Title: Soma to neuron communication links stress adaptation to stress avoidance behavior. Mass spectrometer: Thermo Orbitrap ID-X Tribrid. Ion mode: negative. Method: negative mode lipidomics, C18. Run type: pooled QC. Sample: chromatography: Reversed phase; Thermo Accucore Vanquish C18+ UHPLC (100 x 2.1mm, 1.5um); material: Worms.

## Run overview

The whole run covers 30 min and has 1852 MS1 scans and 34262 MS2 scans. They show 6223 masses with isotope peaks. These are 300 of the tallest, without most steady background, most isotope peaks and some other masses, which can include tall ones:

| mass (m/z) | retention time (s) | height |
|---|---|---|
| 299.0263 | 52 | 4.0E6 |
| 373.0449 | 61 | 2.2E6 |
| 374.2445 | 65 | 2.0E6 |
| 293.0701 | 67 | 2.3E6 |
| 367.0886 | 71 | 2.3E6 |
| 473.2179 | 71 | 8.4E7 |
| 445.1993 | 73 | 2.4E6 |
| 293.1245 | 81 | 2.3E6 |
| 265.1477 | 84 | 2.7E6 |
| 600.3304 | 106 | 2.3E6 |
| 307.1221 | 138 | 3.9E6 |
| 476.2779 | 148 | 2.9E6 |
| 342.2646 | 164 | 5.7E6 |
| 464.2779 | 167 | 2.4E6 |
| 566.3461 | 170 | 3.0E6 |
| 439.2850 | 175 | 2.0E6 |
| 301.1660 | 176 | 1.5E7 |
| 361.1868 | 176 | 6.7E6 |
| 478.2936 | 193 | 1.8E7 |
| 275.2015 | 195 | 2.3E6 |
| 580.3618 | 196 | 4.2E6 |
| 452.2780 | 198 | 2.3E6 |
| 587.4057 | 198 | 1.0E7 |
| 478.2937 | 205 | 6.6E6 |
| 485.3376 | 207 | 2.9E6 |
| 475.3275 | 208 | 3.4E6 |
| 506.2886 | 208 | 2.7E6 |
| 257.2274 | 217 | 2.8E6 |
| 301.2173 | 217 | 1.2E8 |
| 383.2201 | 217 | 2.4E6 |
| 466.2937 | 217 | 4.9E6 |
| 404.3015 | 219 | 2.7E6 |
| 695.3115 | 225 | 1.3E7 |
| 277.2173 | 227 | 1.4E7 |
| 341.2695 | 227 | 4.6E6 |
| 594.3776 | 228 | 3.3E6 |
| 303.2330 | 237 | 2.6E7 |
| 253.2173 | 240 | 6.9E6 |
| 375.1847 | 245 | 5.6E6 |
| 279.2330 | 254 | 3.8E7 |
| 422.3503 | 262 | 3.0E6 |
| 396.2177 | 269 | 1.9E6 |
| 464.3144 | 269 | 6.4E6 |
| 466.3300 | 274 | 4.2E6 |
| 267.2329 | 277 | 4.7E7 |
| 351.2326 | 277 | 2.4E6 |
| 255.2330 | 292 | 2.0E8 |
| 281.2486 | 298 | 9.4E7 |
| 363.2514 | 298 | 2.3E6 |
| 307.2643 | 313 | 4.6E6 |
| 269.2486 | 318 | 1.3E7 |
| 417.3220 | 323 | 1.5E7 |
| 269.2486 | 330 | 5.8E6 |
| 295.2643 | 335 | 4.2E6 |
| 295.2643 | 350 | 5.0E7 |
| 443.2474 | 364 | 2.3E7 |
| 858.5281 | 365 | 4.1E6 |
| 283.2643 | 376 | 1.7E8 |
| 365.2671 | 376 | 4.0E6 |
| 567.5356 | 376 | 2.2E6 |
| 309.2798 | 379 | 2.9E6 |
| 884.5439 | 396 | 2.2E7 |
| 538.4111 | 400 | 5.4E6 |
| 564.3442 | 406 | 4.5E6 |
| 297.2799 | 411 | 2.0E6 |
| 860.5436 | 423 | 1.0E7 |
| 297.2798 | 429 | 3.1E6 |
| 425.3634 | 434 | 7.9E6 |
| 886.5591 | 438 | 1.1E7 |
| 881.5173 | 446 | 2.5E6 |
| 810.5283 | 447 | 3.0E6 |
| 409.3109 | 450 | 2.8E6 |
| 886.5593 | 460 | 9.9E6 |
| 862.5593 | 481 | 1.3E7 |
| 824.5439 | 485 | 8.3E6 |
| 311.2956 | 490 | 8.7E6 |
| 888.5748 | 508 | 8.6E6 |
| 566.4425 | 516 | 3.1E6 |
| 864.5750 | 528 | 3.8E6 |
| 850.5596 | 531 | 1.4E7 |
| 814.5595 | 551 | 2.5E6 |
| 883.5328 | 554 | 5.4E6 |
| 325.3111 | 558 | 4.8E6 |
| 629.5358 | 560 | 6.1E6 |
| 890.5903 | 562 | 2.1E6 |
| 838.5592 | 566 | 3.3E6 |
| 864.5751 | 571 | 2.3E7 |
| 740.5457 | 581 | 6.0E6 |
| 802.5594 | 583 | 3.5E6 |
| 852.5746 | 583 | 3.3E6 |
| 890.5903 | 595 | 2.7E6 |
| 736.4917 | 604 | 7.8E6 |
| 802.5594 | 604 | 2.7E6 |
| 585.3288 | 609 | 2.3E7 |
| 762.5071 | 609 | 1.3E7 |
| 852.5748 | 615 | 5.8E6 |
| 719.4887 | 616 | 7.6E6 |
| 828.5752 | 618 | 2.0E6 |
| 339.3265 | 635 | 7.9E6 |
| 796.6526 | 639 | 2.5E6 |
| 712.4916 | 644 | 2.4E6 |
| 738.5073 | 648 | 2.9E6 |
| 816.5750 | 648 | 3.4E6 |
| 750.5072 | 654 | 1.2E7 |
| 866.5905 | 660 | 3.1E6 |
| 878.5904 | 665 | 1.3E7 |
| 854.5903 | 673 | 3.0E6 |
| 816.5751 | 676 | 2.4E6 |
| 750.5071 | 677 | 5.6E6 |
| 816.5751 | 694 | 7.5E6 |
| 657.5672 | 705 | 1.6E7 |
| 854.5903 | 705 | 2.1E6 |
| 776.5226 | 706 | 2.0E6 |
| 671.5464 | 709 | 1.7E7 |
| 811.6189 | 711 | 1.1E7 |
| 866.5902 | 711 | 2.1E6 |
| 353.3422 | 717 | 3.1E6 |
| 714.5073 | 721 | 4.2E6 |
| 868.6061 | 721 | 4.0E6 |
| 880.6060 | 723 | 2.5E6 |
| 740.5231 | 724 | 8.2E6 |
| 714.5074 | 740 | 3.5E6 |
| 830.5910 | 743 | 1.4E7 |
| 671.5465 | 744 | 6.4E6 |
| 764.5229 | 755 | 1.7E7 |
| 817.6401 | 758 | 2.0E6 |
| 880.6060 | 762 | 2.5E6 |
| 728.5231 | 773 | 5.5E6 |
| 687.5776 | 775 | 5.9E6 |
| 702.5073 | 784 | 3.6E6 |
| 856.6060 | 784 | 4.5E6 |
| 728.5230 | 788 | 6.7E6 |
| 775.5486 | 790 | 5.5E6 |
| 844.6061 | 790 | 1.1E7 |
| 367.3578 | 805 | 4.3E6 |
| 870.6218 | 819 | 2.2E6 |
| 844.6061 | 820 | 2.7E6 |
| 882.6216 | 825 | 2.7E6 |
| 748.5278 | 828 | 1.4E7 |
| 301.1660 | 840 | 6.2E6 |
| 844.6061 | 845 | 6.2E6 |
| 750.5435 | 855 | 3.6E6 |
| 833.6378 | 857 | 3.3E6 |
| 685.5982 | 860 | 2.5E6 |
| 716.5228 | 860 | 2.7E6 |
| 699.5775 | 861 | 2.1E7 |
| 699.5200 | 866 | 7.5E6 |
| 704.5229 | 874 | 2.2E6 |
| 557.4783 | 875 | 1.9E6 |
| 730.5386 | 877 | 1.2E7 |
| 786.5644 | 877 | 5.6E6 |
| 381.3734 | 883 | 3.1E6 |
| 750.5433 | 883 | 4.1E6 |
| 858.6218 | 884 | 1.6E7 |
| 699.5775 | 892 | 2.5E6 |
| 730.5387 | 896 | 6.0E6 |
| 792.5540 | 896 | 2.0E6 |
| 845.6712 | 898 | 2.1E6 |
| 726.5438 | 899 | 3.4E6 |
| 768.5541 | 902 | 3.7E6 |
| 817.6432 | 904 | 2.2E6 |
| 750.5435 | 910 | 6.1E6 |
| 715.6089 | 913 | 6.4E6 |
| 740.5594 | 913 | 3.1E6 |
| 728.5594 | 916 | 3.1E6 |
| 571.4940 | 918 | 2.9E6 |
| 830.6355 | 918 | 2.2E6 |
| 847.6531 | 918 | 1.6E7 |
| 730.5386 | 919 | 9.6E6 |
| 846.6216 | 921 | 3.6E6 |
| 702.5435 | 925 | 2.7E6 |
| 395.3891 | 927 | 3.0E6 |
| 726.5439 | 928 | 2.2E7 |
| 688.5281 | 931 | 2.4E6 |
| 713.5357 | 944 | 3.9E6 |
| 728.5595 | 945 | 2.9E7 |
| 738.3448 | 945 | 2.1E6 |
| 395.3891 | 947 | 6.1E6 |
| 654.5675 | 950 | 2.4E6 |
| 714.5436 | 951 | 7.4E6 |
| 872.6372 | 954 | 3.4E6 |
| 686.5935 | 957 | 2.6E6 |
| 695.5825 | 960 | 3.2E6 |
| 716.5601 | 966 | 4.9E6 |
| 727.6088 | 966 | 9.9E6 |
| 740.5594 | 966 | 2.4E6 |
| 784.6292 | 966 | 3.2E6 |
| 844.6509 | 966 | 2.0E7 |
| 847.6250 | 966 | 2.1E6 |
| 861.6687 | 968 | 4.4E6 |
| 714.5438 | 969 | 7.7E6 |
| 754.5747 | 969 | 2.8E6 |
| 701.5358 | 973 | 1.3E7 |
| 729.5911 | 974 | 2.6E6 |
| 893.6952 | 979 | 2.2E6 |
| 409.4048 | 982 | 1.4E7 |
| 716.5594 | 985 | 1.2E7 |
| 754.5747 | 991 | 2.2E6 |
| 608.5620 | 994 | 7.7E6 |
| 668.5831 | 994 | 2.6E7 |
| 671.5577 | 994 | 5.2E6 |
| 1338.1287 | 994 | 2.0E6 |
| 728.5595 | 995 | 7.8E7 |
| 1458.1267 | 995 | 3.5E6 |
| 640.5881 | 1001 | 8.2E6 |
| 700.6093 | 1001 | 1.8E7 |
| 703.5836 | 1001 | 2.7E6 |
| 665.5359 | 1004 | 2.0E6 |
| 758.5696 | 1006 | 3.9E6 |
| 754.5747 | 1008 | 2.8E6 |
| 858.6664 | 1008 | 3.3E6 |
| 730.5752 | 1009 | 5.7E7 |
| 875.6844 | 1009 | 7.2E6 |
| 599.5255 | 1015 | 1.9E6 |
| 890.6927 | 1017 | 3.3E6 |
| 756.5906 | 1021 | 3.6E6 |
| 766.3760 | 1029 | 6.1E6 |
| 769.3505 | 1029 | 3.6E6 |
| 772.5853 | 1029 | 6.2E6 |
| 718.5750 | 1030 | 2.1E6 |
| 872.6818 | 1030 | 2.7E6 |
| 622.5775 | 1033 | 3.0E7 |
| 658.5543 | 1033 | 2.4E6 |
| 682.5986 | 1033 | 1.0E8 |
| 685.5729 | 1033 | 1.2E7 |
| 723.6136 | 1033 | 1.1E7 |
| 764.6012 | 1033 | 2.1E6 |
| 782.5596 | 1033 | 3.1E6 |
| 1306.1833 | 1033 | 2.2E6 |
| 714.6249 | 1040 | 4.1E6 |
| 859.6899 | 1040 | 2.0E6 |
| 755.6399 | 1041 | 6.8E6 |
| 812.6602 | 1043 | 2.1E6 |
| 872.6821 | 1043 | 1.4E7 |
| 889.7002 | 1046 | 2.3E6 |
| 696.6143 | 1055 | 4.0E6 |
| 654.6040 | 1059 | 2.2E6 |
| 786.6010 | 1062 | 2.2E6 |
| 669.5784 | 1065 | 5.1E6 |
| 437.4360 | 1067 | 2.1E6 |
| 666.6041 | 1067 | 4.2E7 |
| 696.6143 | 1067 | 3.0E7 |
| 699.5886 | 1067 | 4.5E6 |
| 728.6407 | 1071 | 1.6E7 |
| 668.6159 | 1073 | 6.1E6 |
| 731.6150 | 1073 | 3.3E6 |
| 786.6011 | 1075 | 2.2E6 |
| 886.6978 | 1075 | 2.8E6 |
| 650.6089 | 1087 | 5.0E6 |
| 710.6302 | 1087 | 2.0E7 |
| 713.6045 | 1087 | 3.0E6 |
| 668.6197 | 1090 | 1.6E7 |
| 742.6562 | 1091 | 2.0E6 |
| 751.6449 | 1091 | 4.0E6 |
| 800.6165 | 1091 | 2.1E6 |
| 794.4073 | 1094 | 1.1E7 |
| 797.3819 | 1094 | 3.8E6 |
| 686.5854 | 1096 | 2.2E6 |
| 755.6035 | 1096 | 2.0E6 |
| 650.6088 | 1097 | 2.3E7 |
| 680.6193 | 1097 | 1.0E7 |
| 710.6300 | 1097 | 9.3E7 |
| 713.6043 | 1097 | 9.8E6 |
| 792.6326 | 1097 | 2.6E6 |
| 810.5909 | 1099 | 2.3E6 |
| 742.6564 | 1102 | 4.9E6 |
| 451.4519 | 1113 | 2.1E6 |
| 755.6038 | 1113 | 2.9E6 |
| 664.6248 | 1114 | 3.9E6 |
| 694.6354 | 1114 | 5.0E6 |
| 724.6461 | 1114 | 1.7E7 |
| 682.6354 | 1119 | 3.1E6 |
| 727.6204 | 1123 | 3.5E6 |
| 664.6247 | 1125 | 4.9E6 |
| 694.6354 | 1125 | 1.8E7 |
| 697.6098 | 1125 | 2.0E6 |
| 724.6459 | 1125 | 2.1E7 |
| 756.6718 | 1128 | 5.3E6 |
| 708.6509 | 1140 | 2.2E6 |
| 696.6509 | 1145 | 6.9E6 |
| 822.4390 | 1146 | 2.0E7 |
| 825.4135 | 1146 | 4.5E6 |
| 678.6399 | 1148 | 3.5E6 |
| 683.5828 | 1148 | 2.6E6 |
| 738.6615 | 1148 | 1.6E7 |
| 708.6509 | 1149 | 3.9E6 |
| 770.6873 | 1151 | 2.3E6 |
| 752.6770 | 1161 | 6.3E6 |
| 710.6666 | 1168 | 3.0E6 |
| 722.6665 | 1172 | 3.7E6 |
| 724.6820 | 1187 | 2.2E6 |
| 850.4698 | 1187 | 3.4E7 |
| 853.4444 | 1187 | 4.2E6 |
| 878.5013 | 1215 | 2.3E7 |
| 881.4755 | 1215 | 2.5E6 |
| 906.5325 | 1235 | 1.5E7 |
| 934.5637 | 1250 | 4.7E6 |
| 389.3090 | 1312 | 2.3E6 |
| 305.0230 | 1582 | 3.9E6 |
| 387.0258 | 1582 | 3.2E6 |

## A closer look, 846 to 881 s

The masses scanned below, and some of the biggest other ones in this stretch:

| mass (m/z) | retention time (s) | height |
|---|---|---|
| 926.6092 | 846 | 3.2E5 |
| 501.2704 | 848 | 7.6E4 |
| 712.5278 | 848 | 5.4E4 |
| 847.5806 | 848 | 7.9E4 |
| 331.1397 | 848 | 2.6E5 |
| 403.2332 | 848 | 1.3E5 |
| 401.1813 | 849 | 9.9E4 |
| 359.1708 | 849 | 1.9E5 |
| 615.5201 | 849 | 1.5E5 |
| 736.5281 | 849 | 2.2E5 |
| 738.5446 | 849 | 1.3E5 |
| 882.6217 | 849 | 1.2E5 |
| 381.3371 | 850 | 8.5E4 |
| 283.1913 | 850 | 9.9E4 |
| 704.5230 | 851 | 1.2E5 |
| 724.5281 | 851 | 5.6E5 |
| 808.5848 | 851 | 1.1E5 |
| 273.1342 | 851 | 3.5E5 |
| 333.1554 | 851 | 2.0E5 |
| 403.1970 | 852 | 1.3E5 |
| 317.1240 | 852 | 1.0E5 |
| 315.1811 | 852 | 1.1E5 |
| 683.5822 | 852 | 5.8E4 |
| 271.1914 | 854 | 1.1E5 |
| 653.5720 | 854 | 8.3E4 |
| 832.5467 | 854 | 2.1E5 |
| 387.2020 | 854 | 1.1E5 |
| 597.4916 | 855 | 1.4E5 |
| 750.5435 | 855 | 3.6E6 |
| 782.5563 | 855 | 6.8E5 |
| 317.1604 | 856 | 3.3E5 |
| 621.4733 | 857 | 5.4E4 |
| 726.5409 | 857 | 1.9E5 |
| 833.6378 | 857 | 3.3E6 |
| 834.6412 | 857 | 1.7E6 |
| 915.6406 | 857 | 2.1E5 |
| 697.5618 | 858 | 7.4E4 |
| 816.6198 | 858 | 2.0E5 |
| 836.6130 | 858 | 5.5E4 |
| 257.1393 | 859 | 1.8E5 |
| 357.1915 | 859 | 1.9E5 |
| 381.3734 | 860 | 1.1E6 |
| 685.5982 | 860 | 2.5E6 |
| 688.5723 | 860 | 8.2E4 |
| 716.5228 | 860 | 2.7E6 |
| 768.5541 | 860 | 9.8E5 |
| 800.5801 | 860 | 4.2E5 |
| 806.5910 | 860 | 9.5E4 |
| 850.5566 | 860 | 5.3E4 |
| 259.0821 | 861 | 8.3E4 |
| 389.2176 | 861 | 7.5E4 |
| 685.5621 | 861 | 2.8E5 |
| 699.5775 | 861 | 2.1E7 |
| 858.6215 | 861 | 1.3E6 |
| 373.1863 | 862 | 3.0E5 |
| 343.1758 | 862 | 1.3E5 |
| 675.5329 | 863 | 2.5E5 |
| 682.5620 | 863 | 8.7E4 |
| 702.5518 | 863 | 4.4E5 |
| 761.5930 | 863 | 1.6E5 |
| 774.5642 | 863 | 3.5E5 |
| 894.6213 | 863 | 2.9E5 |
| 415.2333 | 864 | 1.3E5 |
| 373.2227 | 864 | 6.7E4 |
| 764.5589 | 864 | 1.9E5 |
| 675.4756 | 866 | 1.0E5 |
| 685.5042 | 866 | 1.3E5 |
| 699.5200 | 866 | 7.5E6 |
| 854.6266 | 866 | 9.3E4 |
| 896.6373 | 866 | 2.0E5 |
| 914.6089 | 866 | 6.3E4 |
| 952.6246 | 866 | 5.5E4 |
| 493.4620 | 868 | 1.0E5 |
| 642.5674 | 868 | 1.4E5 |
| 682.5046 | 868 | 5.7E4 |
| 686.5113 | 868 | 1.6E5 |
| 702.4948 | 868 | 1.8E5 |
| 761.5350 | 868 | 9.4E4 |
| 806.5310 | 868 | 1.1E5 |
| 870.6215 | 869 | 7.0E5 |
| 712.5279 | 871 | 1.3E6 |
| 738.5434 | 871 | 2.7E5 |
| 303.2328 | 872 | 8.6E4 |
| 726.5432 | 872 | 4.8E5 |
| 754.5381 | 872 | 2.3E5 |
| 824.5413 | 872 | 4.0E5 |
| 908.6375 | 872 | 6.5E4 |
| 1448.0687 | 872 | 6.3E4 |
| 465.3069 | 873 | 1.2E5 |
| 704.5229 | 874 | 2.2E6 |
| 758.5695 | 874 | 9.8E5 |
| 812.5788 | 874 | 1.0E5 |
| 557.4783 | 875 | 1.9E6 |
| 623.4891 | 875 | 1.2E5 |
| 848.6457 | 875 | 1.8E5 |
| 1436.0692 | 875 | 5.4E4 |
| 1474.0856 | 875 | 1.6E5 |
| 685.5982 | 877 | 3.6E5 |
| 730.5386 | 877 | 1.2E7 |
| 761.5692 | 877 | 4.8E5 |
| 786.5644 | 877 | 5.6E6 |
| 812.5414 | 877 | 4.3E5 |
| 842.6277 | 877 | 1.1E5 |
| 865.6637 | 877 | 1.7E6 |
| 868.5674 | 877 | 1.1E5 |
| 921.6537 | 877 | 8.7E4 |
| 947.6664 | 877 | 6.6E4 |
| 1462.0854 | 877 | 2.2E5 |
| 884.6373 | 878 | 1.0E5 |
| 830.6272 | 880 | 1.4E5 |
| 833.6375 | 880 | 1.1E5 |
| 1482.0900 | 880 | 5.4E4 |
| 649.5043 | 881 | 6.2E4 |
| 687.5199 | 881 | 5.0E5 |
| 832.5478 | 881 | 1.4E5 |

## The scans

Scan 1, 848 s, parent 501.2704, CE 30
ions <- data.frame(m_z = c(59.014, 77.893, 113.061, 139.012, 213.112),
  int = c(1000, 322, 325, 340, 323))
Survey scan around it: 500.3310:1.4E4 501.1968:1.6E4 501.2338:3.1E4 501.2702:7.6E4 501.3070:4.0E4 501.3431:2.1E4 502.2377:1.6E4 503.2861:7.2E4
Best ion formula, uncertain: C25H41O10-. This ion alone may not settle the call. Confidence 0.60. The spectrum may be mixed.
Annotated peaks:
- 59.014 C2H3O2-
- 113.061 C6H9O2-
- 213.112 C11H17O4-

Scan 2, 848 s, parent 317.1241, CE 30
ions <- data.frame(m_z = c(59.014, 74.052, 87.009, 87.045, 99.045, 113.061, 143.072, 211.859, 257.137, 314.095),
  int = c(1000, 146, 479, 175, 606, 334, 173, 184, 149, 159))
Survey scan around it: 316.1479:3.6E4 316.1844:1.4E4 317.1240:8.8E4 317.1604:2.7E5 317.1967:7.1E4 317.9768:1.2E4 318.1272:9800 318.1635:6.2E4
The ion is C14H21O8-. Confidence 0.98.
Annotated peaks:
- 59.014 C2H3O2-
- 87.009 C3H3O3-
- 87.045 C4H7O2-
- 99.045 C5H7O2-
- 113.061 C6H9O2-
- 143.072 C7H11O3-

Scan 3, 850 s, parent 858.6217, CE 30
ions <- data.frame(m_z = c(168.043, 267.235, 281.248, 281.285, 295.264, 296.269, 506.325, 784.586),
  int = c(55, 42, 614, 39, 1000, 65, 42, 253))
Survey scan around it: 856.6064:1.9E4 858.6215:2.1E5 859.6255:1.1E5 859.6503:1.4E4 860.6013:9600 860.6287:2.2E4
Level 3: PC 18:1_19:1 | C45H86NO8P | [M+CH3COO]-.
Annotated peaks:
- 168.043 C4H11NO4P-
- 281.248 C18H33O2-
- 295.264 C19H35O2-
- 506.325 C25H49NO7P-
- 784.586 C44H83NO8P- (loss of C3H6O2)

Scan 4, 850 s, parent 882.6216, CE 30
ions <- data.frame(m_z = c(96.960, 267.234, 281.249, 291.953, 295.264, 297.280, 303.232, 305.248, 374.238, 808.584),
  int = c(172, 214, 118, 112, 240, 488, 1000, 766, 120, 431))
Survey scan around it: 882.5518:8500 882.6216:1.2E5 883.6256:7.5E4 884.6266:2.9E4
[M+CH3COO]- of PC 39:4, C47H86NO8P (rule-based lipid annotation).
Annotated peaks:
- 267.234 C17H31O2-
- 281.249 C18H33O2-
- 295.264 C19H35O2-
- 297.280 C19H37O2-
- 303.232 C20H31O2-
- 305.248 C20H33O2-
- 808.584 C46H83NO8P- (loss of C3H6O2)

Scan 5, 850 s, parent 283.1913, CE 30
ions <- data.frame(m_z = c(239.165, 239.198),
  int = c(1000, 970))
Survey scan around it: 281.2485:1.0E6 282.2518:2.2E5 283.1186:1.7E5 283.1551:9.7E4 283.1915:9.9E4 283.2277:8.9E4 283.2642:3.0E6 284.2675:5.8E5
The ion is C16H27O4-. Confidence 0.93.
Annotated peaks:
- 239.165 C14H23O3- (loss of C2H4O)

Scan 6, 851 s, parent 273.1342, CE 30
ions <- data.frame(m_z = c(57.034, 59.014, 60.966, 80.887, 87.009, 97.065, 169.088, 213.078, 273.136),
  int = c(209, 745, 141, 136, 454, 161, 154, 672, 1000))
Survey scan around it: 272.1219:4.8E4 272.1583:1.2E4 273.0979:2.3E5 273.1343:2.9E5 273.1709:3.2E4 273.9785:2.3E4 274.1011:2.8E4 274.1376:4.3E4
The ion is C13H21O6-. Confidence 1.00.
Annotated peaks:
- 57.034 C3H5O-
- 59.014 C2H3O2-
- 87.009 C3H3O3-
- 97.065 C6H9O-
- 213.078 C10H13O5- (loss of C3H8O)
- 273.136 precursor

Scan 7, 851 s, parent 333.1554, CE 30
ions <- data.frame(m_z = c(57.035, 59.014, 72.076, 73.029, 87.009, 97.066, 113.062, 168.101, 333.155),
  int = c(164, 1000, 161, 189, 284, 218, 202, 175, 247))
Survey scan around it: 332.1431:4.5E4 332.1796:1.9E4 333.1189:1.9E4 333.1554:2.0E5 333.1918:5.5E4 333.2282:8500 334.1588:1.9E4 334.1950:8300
The ion is C15H25O8-. Confidence 0.98.
Annotated peaks:
- 57.035 C3H5O-
- 59.014 C2H3O2-
- 73.029 C3H5O2-
- 87.009 C3H3O3-
- 97.066 C6H9O-
- 333.155 precursor

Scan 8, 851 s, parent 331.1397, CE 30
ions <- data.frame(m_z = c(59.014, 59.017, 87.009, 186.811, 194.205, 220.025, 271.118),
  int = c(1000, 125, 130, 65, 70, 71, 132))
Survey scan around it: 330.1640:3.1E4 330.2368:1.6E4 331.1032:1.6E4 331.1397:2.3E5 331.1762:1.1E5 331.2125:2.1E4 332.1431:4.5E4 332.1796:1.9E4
The ion is C15H23O8-. Confidence 0.99.
Annotated peaks:
- 59.014 C2H3O2-
- 87.009 C3H3O3-
- 271.118 C13H19O6- (loss of C2H4O2)

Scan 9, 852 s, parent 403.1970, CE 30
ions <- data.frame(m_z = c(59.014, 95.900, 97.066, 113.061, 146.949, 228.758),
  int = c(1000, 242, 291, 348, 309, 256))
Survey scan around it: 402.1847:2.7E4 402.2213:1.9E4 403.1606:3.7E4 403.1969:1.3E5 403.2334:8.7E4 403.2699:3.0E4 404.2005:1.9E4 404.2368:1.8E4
The ion is C19H31O9-. Confidence 0.99.
Annotated peaks:
- 59.014 C2H3O2-
- 97.066 C6H9O-
- 113.061 C6H9O2-

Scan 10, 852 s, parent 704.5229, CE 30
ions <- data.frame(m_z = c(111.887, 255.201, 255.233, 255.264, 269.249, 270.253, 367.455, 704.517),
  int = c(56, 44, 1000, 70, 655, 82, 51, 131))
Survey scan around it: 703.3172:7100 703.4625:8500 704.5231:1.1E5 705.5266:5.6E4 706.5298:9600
Lipid PE 33:0 (C38H76NO8P, [M-H]-); chains and positions are not fixed. Confidence 0.91.
Annotated peaks:
- 255.233 C16H31O2-
- 269.249 C17H33O2-
- 704.517 precursor

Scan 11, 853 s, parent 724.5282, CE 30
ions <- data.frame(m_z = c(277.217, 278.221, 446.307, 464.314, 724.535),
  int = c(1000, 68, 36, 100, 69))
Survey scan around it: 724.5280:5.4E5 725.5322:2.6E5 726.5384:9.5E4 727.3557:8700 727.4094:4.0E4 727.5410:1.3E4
Lipid PE O-36:4 (C41H76NO7P, [M-H]-); chains and positions are not fixed. Confidence 0.90.
Annotated peaks:
- 277.217 C18H29O2-
- 464.314 C23H47NO6P-
- 724.535 precursor

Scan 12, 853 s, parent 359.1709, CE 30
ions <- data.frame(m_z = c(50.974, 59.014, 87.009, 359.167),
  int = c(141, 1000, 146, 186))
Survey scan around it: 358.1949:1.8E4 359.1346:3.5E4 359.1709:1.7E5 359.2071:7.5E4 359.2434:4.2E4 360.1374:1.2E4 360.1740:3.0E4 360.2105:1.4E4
The ion is C17H27O8-. Confidence 0.93.
Annotated peaks:
- 59.014 C2H3O2-
- 87.009 C3H3O3-

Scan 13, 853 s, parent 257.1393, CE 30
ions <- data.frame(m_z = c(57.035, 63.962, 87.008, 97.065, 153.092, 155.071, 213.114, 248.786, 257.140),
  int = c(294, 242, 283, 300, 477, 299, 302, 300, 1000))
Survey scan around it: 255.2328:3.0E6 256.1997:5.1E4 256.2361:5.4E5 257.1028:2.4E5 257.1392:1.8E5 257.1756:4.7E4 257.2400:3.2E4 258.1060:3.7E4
Best ion formula, uncertain: C13H21O5-. Confidence 0.79. The spectrum may be mixed.
Annotated peaks:
- 57.035 C3H5O-
- 87.008 C3H3O3-
- 97.065 C6H9O-
- 153.092 C9H13O2-
- 155.071 C8H11O3-
- 257.140 precursor
Possible structures for C13H22O5 [M-H]- (probability):
- 3-oxo-4,4-di(propan-2-yloxy)hept-6-enoic acid, C=CCC(OC(C)C)(OC(C)C)C(=O)CC(=O)O (8%)
- 3,7-dihydroxy-4,8-dimethyl-5-oxoundec-10-enoic acid, C=CCC(C)C(O)CC(=O)C(C)C(O)CC(=O)O (5%)
- other (87%)

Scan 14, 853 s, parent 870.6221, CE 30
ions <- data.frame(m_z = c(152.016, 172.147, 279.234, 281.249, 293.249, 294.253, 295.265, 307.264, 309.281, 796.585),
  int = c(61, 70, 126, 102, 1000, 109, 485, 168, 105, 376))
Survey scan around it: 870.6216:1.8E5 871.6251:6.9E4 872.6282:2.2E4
[M+CH3COO]- of PC 19:1_19:2, C46H86NO8P (rule-based lipid annotation).
Annotated peaks:
- 281.249 C18H33O2-
- 293.249 C19H33O2-
- 295.265 C19H35O2-
- 307.264 C20H35O2-
- 309.281 C20H37O2-
- 796.585 C45H83NO8P- (loss of C3H6O2)

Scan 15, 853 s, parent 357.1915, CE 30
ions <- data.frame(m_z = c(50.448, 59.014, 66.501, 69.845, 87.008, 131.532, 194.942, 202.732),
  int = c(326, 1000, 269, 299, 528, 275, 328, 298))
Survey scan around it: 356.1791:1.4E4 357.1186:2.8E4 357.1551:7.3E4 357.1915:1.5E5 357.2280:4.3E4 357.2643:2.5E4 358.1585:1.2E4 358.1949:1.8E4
The ion is C18H29O7-. Much of the strong signal is not assigned to this ion. The spectrum may be mixed.

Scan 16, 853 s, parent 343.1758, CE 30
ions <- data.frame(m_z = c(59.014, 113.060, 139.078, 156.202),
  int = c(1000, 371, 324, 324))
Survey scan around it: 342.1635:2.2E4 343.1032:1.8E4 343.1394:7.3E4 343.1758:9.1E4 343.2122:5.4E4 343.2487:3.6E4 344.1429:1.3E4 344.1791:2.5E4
The ion is C17H27O7-. Confidence 0.96.
Annotated peaks:
- 59.014 C2H3O2-
- 113.060 C6H9O2-

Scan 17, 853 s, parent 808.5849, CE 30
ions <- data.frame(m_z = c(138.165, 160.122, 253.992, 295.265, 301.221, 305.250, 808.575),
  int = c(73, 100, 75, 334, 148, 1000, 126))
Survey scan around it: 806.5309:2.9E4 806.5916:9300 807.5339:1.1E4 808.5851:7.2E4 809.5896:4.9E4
Best ion formula, uncertain: C46H83NO8P-. Confidence 0.69.
Annotated peaks:
- 295.265 C19H35O2-
Possible structures for C46H84NO8P [M-H]- (probability):
- CCC=CCC=CCC=CCCCCCCCCCC(=O)OC(COC=CCCCCCCCCCCC(C)C)COP(=O)(O)OCCNC(=O)CCCCC (16%)
- CCC=CCC=CCC=CCCCCCCCCCC(=O)OC(COC=CCCCCCCCCC(C)C)COP(=O)(O)OCCNC(=O)CCCCCCC (9%)
- CCCCCC=CCC=CCC=CCCCCCCC(=O)OC(COC=CCCCCCCCCC(C)C)COP(=O)(O)OCCNC(=O)CCCCCCC (5%)
- CCCCCC=CCC=CCC=CCCCCCCC(=O)OC(COC=CCCCCCCCCCCC(C)C)COP(=O)(O)OCCNC(=O)CCCCC (3%)
- other (67%)

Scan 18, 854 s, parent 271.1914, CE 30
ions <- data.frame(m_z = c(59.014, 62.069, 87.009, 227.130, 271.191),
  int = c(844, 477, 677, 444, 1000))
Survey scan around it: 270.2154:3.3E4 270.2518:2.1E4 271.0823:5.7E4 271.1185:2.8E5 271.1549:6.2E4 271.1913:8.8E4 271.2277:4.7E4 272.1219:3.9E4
The ion is C15H27O4-. Confidence 0.91.
Annotated peaks:
- 59.014 C2H3O2-
- 87.009 C3H3O3-
- 227.130 C12H19O4- (loss of C3H8)
- 271.191 precursor

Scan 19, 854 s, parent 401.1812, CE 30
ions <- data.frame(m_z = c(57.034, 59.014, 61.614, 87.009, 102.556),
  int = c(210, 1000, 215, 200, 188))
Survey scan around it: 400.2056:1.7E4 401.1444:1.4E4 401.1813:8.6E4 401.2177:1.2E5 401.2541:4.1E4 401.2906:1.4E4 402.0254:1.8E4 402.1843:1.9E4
The ion is C19H29O9-. Confidence 0.99. The spectrum may be mixed.
Annotated peaks:
- 57.034 C3H5O-
- 59.014 C2H3O2-
- 87.009 C3H3O3-

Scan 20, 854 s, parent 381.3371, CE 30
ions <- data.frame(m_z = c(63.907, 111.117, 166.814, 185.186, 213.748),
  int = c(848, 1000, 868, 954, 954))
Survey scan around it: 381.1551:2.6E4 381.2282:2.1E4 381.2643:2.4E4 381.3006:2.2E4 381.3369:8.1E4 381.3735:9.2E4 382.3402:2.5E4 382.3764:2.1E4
Best ion formula, uncertain: C24H45O3-. This scan alone may not settle the call. The spectrum may be mixed.

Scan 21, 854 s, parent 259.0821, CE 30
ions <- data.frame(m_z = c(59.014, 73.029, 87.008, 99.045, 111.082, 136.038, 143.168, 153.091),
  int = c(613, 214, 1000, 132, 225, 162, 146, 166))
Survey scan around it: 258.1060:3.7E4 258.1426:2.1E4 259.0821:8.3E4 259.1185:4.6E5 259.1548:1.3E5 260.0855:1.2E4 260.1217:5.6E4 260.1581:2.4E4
The ion is C11H15O7-. Confidence 0.99.
Annotated peaks:
- 59.014 C2H3O2-
- 73.029 C3H5O2-
- 87.008 C3H3O3-
- 99.045 C5H7O2-
- 111.082 C7H11O-
- 153.091 C9H13O2-

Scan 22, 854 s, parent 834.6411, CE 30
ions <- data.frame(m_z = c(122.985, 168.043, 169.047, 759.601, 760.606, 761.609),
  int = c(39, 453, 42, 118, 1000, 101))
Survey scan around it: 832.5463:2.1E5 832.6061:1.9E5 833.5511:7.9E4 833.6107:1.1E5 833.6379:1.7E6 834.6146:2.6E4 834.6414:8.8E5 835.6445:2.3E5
Best ion formula, uncertain: C45H90N2O9P-. What was isolated is the M+1 isotope of that ion.

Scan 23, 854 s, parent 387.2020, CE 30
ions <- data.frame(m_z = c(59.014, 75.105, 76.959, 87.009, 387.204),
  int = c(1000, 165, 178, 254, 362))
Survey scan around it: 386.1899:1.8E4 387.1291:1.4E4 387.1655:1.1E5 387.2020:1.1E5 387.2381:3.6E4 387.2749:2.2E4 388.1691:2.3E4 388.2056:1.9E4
The ion is C19H31O8-. Confidence 0.92.
Annotated peaks:
- 59.014 C2H3O2-
- 87.009 C3H3O3-
- 387.204 precursor

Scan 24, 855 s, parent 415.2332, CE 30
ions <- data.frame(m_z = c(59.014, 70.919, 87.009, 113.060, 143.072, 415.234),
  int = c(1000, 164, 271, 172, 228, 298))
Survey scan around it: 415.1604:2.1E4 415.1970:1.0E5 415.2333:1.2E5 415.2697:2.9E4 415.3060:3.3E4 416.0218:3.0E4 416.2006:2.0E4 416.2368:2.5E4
The ion is C21H35O8-. Confidence 0.98.
Annotated peaks:
- 59.014 C2H3O2-
- 87.009 C3H3O3-
- 113.060 C6H9O2-
- 143.072 C7H11O3-
- 415.234 precursor

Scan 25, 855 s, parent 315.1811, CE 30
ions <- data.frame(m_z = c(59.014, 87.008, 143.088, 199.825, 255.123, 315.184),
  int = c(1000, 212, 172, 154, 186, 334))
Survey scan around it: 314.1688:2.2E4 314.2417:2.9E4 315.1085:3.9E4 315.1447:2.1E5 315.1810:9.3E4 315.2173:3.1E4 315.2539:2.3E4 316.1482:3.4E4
The ion is C16H27O6-. Confidence 0.91.
Annotated peaks:
- 59.014 C2H3O2-
- 87.008 C3H3O3-
- 315.184 precursor

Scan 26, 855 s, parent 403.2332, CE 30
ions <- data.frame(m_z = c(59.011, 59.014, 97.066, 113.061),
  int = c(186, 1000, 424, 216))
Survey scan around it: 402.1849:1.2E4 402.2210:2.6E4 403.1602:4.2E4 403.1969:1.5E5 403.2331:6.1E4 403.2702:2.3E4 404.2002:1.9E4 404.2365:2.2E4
The ion is C20H35O8-. Confidence 0.96.
Annotated peaks:
- 59.014 C2H3O2-
- 97.066 C6H9O-
- 113.061 C6H9O2-

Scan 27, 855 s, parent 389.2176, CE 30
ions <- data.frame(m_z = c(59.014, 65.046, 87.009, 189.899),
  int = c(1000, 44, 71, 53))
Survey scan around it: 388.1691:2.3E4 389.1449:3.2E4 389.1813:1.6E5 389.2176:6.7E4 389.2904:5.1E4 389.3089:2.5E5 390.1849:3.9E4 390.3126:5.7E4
The ion is C19H33O8-. Confidence 0.96.
Annotated peaks:
- 59.014 C2H3O2-
- 87.009 C3H3O3-

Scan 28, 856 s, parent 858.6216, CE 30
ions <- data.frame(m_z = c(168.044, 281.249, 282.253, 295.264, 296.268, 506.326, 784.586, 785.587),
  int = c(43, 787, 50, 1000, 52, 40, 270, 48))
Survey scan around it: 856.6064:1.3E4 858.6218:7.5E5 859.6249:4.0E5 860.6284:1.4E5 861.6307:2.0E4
Lipid: PC 18:1_19:1 (C45H86NO8P, [M+CH3COO]-). Double-bond positions are not determined.
Annotated peaks:
- 168.044 C4H11NO4P-
- 281.249 C18H33O2-
- 295.264 C19H35O2-
- 506.326 C25H49NO7P-
- 784.586 C44H83NO8P- (loss of C3H6O2)

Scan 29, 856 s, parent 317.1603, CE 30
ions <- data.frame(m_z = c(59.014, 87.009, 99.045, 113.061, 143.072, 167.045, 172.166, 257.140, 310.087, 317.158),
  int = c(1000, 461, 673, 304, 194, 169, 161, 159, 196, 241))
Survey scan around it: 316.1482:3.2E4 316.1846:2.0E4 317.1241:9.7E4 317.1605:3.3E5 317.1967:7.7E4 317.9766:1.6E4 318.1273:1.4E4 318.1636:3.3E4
The ion is C15H25O7-. Confidence 0.92.
Annotated peaks:
- 59.014 C2H3O2-
- 87.009 C3H3O3-
- 99.045 C5H7O2-
- 113.061 C6H9O2-
- 143.072 C7H11O3-
- 257.140 C13H21O5- (loss of C2H4O2)
- 317.158 precursor

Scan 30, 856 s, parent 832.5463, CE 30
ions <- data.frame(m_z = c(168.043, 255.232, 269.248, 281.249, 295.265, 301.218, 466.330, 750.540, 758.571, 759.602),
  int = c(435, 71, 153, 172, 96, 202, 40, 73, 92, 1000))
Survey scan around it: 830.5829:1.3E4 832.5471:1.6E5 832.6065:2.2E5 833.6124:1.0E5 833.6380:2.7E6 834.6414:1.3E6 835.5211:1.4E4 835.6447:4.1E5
Best ion formula, uncertain: C45H80NNaO9P-. This ion alone may not settle the call. Much of the strong signal is not assigned to this ion. The spectrum may be mixed.

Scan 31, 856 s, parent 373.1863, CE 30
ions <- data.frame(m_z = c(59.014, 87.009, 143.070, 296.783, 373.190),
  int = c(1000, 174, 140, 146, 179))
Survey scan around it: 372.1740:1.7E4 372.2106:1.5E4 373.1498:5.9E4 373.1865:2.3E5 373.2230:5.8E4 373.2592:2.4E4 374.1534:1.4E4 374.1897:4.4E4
The ion is C18H29O8-. Confidence 0.98.
Annotated peaks:
- 59.014 C2H3O2-
- 87.009 C3H3O3-
- 373.190 precursor

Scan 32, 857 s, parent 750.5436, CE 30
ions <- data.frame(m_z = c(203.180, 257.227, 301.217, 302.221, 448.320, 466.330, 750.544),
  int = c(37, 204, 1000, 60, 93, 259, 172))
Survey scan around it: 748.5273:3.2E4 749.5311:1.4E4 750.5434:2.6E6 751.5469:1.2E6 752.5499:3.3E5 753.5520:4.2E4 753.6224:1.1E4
Likely formula C43H78NO7P ([M-H]-, ion C43H77NO7P-). Confidence 1.00. Likely class: Glycerophospholipids.
Annotated peaks:
- 257.227 C19H29-
- 301.217 C20H29O2-
- 448.320 C23H47NO5P-
- 466.330 C23H49NO6P-
- 750.544 precursor

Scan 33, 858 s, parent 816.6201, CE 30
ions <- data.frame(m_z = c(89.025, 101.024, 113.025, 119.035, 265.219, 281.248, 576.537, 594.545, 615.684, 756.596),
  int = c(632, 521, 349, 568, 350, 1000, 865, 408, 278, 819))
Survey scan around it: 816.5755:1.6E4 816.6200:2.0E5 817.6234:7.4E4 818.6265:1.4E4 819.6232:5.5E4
Likely formula C43H83NO9 ([M+CH3COO]-, ion C45H86NO11-). Confidence 0.94. Likely class: Sphingolipids.
Annotated peaks:
- 89.025 C3H5O3-
- 101.024 C4H5O3-
- 113.025 C5H5O3-
- 119.035 C4H7O4-
- 281.248 C18H33O2-
- 576.537 C37H70NO3-

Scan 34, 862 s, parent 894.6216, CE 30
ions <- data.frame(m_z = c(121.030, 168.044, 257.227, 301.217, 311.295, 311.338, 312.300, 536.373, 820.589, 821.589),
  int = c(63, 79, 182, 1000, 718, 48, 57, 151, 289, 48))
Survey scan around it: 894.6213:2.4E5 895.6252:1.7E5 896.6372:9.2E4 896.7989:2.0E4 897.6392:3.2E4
Level 3: PC 20:0_20:5 | C48H86NO8P | [M+CH3COO]-.
Annotated peaks:
- 121.030 C7H5O2-
- 168.044 C4H11NO4P-
- 257.227 C19H29-
- 301.217 C20H29O2-
- 311.295 C20H39O2-
- 536.373 C27H55NO7P-

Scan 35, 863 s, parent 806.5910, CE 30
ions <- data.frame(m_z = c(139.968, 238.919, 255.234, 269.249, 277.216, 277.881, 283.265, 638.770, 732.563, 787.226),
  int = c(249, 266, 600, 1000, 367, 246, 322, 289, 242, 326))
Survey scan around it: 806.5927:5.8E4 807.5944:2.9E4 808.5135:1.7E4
The ion is C43H85NO10P-. Confidence 0.96. Likely class: Glycerophospholipids.
Annotated peaks:
- 255.234 C16H31O2-
- 269.249 C17H33O2-
- 283.265 C18H35O2-

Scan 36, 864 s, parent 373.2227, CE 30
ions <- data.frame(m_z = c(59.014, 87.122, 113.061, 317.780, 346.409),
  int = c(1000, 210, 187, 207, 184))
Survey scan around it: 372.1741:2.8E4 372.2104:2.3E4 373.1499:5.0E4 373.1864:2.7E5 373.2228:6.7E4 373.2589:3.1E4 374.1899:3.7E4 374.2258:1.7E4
Best ion formula, uncertain: C19H33O7-. Confidence 0.73. The spectrum may be mixed.
Annotated peaks:
- 59.014 C2H3O2-
- 113.061 C6H9O2-

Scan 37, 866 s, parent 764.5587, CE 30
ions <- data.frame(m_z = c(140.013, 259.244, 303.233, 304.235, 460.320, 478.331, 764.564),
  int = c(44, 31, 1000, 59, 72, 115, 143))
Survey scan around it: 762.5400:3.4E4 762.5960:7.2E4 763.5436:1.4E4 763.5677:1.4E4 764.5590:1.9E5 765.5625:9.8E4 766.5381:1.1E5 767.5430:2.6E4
Likely formula C44H80NO7P ([M-H]-, ion C44H79NO7P-). Confidence 1.00. Likely class: Glycerophospholipids.
Annotated peaks:
- 303.233 C20H31O2-
- 460.320 C24H47NO5P-
- 478.331 C24H49NO6P-
- 764.564 precursor

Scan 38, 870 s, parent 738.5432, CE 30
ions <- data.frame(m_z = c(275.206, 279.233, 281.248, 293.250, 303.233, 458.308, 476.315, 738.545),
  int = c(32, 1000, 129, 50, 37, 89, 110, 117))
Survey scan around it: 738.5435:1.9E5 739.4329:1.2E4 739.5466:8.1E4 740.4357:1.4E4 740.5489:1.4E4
Best ion formula, uncertain: C42H77NO7P-.
Annotated peaks:
- 279.233 C18H31O2-
- 281.248 C18H33O2-
- 476.315 C24H47NO6P-
- 738.545 precursor

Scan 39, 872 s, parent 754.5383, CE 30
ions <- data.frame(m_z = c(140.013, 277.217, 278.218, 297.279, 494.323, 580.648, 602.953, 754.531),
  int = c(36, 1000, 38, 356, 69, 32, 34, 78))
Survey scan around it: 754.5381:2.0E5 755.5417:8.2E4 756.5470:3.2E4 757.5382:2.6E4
Lipid: PE 18:3_19:0 (C42H78NO8P, [M-H]-).
Annotated peaks:
- 277.217 C18H29O2-
- 297.279 C19H37O2-
- 754.531 precursor

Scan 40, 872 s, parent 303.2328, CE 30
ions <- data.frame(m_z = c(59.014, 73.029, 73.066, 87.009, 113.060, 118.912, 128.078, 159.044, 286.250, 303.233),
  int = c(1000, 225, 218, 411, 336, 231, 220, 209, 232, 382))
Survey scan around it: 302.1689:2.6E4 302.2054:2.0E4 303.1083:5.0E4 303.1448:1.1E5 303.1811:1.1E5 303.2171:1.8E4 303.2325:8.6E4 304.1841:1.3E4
Best ion formula, uncertain: C20H31O2-. May be an in-source fragment. Confidence 0.82. The spectrum may be mixed.
Annotated peaks:
- 59.014 C2H3O2-
- 73.029 C3H5O2-
- 73.066 C4H9O-
- 113.060 C6H9O2-
- 303.233 precursor

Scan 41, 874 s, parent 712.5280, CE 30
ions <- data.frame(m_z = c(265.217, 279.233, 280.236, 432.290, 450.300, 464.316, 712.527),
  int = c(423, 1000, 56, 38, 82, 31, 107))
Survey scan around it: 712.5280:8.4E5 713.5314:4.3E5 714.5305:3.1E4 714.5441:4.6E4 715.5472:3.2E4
Best ion formula, uncertain: C40H75NO7P-.
Annotated peaks:
- 265.217 C17H29O2-
- 279.233 C18H31O2-
- 450.300 C22H45NO6P-
- 712.527 precursor

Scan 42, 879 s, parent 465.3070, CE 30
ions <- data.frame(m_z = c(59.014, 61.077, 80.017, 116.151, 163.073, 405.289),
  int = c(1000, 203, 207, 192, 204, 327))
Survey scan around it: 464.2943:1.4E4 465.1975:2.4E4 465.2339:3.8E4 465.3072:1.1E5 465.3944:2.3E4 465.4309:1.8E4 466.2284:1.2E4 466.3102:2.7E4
No formula scored well. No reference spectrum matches.

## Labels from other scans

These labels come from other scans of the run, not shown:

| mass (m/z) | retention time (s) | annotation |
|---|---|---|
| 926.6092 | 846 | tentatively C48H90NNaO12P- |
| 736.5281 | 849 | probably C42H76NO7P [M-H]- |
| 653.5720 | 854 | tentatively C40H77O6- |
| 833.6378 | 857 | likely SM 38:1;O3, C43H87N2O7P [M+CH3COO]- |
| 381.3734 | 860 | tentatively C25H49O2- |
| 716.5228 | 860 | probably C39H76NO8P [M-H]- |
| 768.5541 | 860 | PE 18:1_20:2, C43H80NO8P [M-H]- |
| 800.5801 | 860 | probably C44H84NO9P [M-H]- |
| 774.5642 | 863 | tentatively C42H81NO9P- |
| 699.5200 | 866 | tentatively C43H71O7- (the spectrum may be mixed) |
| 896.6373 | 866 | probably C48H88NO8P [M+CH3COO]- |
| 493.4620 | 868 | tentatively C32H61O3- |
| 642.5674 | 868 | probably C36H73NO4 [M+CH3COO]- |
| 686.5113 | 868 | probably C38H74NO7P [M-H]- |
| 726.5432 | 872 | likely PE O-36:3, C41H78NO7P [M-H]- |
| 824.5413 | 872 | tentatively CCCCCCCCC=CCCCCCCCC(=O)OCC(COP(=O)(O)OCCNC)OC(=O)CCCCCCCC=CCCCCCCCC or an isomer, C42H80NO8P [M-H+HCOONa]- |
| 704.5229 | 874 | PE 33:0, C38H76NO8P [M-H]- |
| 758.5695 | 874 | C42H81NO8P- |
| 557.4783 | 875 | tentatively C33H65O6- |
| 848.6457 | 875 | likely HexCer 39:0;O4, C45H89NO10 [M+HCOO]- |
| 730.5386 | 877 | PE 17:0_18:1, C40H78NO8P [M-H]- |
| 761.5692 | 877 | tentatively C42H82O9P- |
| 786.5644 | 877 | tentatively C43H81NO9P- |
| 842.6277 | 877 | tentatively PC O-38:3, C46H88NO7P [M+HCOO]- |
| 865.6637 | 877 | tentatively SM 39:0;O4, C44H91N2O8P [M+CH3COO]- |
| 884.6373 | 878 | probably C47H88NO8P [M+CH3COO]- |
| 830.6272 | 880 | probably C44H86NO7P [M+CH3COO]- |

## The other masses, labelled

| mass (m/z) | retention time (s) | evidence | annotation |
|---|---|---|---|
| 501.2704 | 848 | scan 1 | tentatively C25H41O10- (the spectrum may be mixed) |
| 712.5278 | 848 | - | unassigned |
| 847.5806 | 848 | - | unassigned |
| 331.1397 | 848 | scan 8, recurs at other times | C15H23O8- (perhaps background, or a peak's tail) |
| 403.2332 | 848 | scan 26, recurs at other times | C20H35O8- (perhaps background, or a peak's tail) |
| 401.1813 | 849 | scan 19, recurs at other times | C19H29O9- (the spectrum may be mixed) (perhaps background, or a peak's tail) |
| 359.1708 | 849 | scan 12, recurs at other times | C17H27O8- (perhaps background, or a peak's tail) |
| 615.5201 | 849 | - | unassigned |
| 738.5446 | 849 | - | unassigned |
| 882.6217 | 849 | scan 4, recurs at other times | PC 39:4, C47H86NO8P [M+CH3COO]- (perhaps background, or a peak's tail) |
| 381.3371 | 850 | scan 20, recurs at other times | tentatively C24H45O3- (the spectrum may be mixed) (perhaps background, or a peak's tail) |
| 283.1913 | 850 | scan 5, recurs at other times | C16H27O4- (perhaps background, or a peak's tail) |
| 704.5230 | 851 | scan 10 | PE 33:0, C38H76NO8P [M-H]- |
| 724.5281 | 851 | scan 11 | PE O-36:4, C41H76NO7P [M-H]- |
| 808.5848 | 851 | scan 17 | tentatively C46H83NO8P- |
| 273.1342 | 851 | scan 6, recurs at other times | C13H21O6- (perhaps background, or a peak's tail) |
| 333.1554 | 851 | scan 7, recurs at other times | C15H25O8- (perhaps background, or a peak's tail) |
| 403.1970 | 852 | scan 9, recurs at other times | C19H31O9- (perhaps background, or a peak's tail) |
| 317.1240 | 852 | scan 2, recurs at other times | C14H21O8- (perhaps background, or a peak's tail) |
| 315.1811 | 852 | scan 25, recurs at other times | C16H27O6- (perhaps background, or a peak's tail) |
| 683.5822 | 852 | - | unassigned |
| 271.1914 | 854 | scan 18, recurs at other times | C15H27O4- (perhaps background, or a peak's tail) |
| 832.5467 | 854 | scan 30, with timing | probably [M-H+CH3COONa]- of the molecule that gives 750.5435 (C43H78NO7P) |
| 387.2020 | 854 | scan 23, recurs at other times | C19H31O8- (perhaps background, or a peak's tail) |
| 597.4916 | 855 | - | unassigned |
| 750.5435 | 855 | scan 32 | probably C43H78NO7P [M-H]- |
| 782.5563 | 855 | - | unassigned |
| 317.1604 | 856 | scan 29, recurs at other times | C15H25O7- (perhaps background, or a peak's tail) |
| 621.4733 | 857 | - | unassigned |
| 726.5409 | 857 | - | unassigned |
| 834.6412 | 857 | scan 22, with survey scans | probably an isotope peak of 833.6378 |
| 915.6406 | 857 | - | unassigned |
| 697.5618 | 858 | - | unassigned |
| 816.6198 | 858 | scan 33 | probably C43H83NO9 [M+CH3COO]- |
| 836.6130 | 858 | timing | probably [M+NO3]- of the molecule that gives 833.6378 (likely SM 38:1;O3) |
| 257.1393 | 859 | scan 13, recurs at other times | tentatively C13H21O5- (the spectrum may be mixed) (perhaps background, or a peak's tail) |
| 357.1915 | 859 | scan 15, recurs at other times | probably C18H29O7- (the spectrum may be mixed) (perhaps background, or a peak's tail) |
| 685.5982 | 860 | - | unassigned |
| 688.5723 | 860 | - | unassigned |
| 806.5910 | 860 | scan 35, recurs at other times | C43H85NO10P- (perhaps background, or a peak's tail) |
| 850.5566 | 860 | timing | probably [M-H+CH3COONa]- of the molecule that gives 768.5541 (PE 18:1_20:2) |
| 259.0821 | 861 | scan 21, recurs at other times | C11H15O7- (perhaps background, or a peak's tail) |
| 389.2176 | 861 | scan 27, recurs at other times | C19H33O8- (perhaps background, or a peak's tail) |
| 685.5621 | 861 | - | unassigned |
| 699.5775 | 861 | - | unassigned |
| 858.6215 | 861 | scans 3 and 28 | PC 18:1_19:1, C45H86NO8P [M+CH3COO]- |
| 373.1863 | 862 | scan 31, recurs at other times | C18H29O8- (perhaps background, or a peak's tail) |
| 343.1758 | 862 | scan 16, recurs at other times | C17H27O7- (perhaps background, or a peak's tail) |
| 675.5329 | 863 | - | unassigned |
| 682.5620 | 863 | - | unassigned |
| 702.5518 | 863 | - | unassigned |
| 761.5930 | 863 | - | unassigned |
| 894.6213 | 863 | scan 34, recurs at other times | PC 20:0_20:5, C48H86NO8P [M+CH3COO]- (perhaps background, or a peak's tail) |
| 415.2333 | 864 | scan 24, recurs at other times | C21H35O8- (perhaps background, or a peak's tail) |
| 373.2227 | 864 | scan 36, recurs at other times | tentatively C19H33O7- (the spectrum may be mixed) (perhaps background, or a peak's tail) |
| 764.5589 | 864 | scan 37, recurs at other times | probably C44H80NO7P [M-H]- (perhaps background, or a peak's tail) |
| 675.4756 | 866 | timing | probably [M+Cl]- of the molecule that gives 699.5200 (tentatively C41H68O5) |
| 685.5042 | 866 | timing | probably [M+HCOO]- of the molecule that gives 699.5200 (tentatively C41H68O5) |
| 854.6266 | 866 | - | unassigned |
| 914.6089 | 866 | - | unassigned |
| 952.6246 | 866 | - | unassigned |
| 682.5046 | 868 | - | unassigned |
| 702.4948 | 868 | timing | probably [M+NO3]- of the molecule that gives 699.5200 (tentatively C41H68O5) |
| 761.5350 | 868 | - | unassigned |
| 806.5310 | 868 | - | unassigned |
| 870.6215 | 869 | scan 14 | PC 19:1_19:2, C46H86NO8P [M+CH3COO]- |
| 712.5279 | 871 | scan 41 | tentatively C40H75NO7P- |
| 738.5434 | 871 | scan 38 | tentatively C42H77NO7P- |
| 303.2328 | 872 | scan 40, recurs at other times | tentatively C20H31O2- (the spectrum may be mixed) (perhaps background, or a peak's tail) |
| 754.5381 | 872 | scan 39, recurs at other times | PE 18:3_19:0, C42H78NO8P [M-H]- (perhaps background, or a peak's tail) |
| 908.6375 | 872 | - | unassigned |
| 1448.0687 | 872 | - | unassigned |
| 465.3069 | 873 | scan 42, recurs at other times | unassigned (perhaps background, or a peak's tail) |
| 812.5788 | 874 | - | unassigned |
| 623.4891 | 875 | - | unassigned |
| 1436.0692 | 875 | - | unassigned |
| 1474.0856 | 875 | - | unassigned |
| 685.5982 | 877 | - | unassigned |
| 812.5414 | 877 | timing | probably [M-H+CH3COONa]- of the molecule that gives 730.5386 (PE 17:0_18:1) |
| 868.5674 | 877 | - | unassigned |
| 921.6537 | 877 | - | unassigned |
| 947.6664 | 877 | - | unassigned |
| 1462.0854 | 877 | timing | probably [2M-H]- of the molecule that gives 730.5386 (PE 17:0_18:1) |
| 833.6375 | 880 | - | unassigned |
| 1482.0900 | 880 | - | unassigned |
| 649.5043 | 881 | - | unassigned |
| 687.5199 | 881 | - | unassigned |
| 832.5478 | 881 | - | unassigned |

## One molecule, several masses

- At 855 s, 2 masses probably come from one molecule, C43H78NO7P: 750.5435 [M-H]- and 832.5467 [M-H+CH3COONa]-.
- At 857 s, 2 masses probably come from one molecule, likely SM 38:1;O3 (C43H87N2O7P): 833.6378 [M+CH3COO]- and 836.6130 [M+NO3]-.
- At 860 s, 2 masses probably come from one molecule, PE 18:1_20:2 (C43H80NO8P): 768.5541 [M-H]- and 850.5566 [M-H+CH3COONa]-.
- At 866 s, 4 masses probably come from one molecule, C41H68O5: 699.5200 [M+CH3COO]-, 685.5042 [M+HCOO]-, 675.4756 [M+Cl]- and 702.4948 [M+NO3]-.
- At 877 s, 3 masses probably come from one molecule, PE 17:0_18:1 (C40H78NO8P): 730.5386 [M-H]-, 812.5414 [M-H+CH3COONa]- and 1462.0854 [2M-H]-.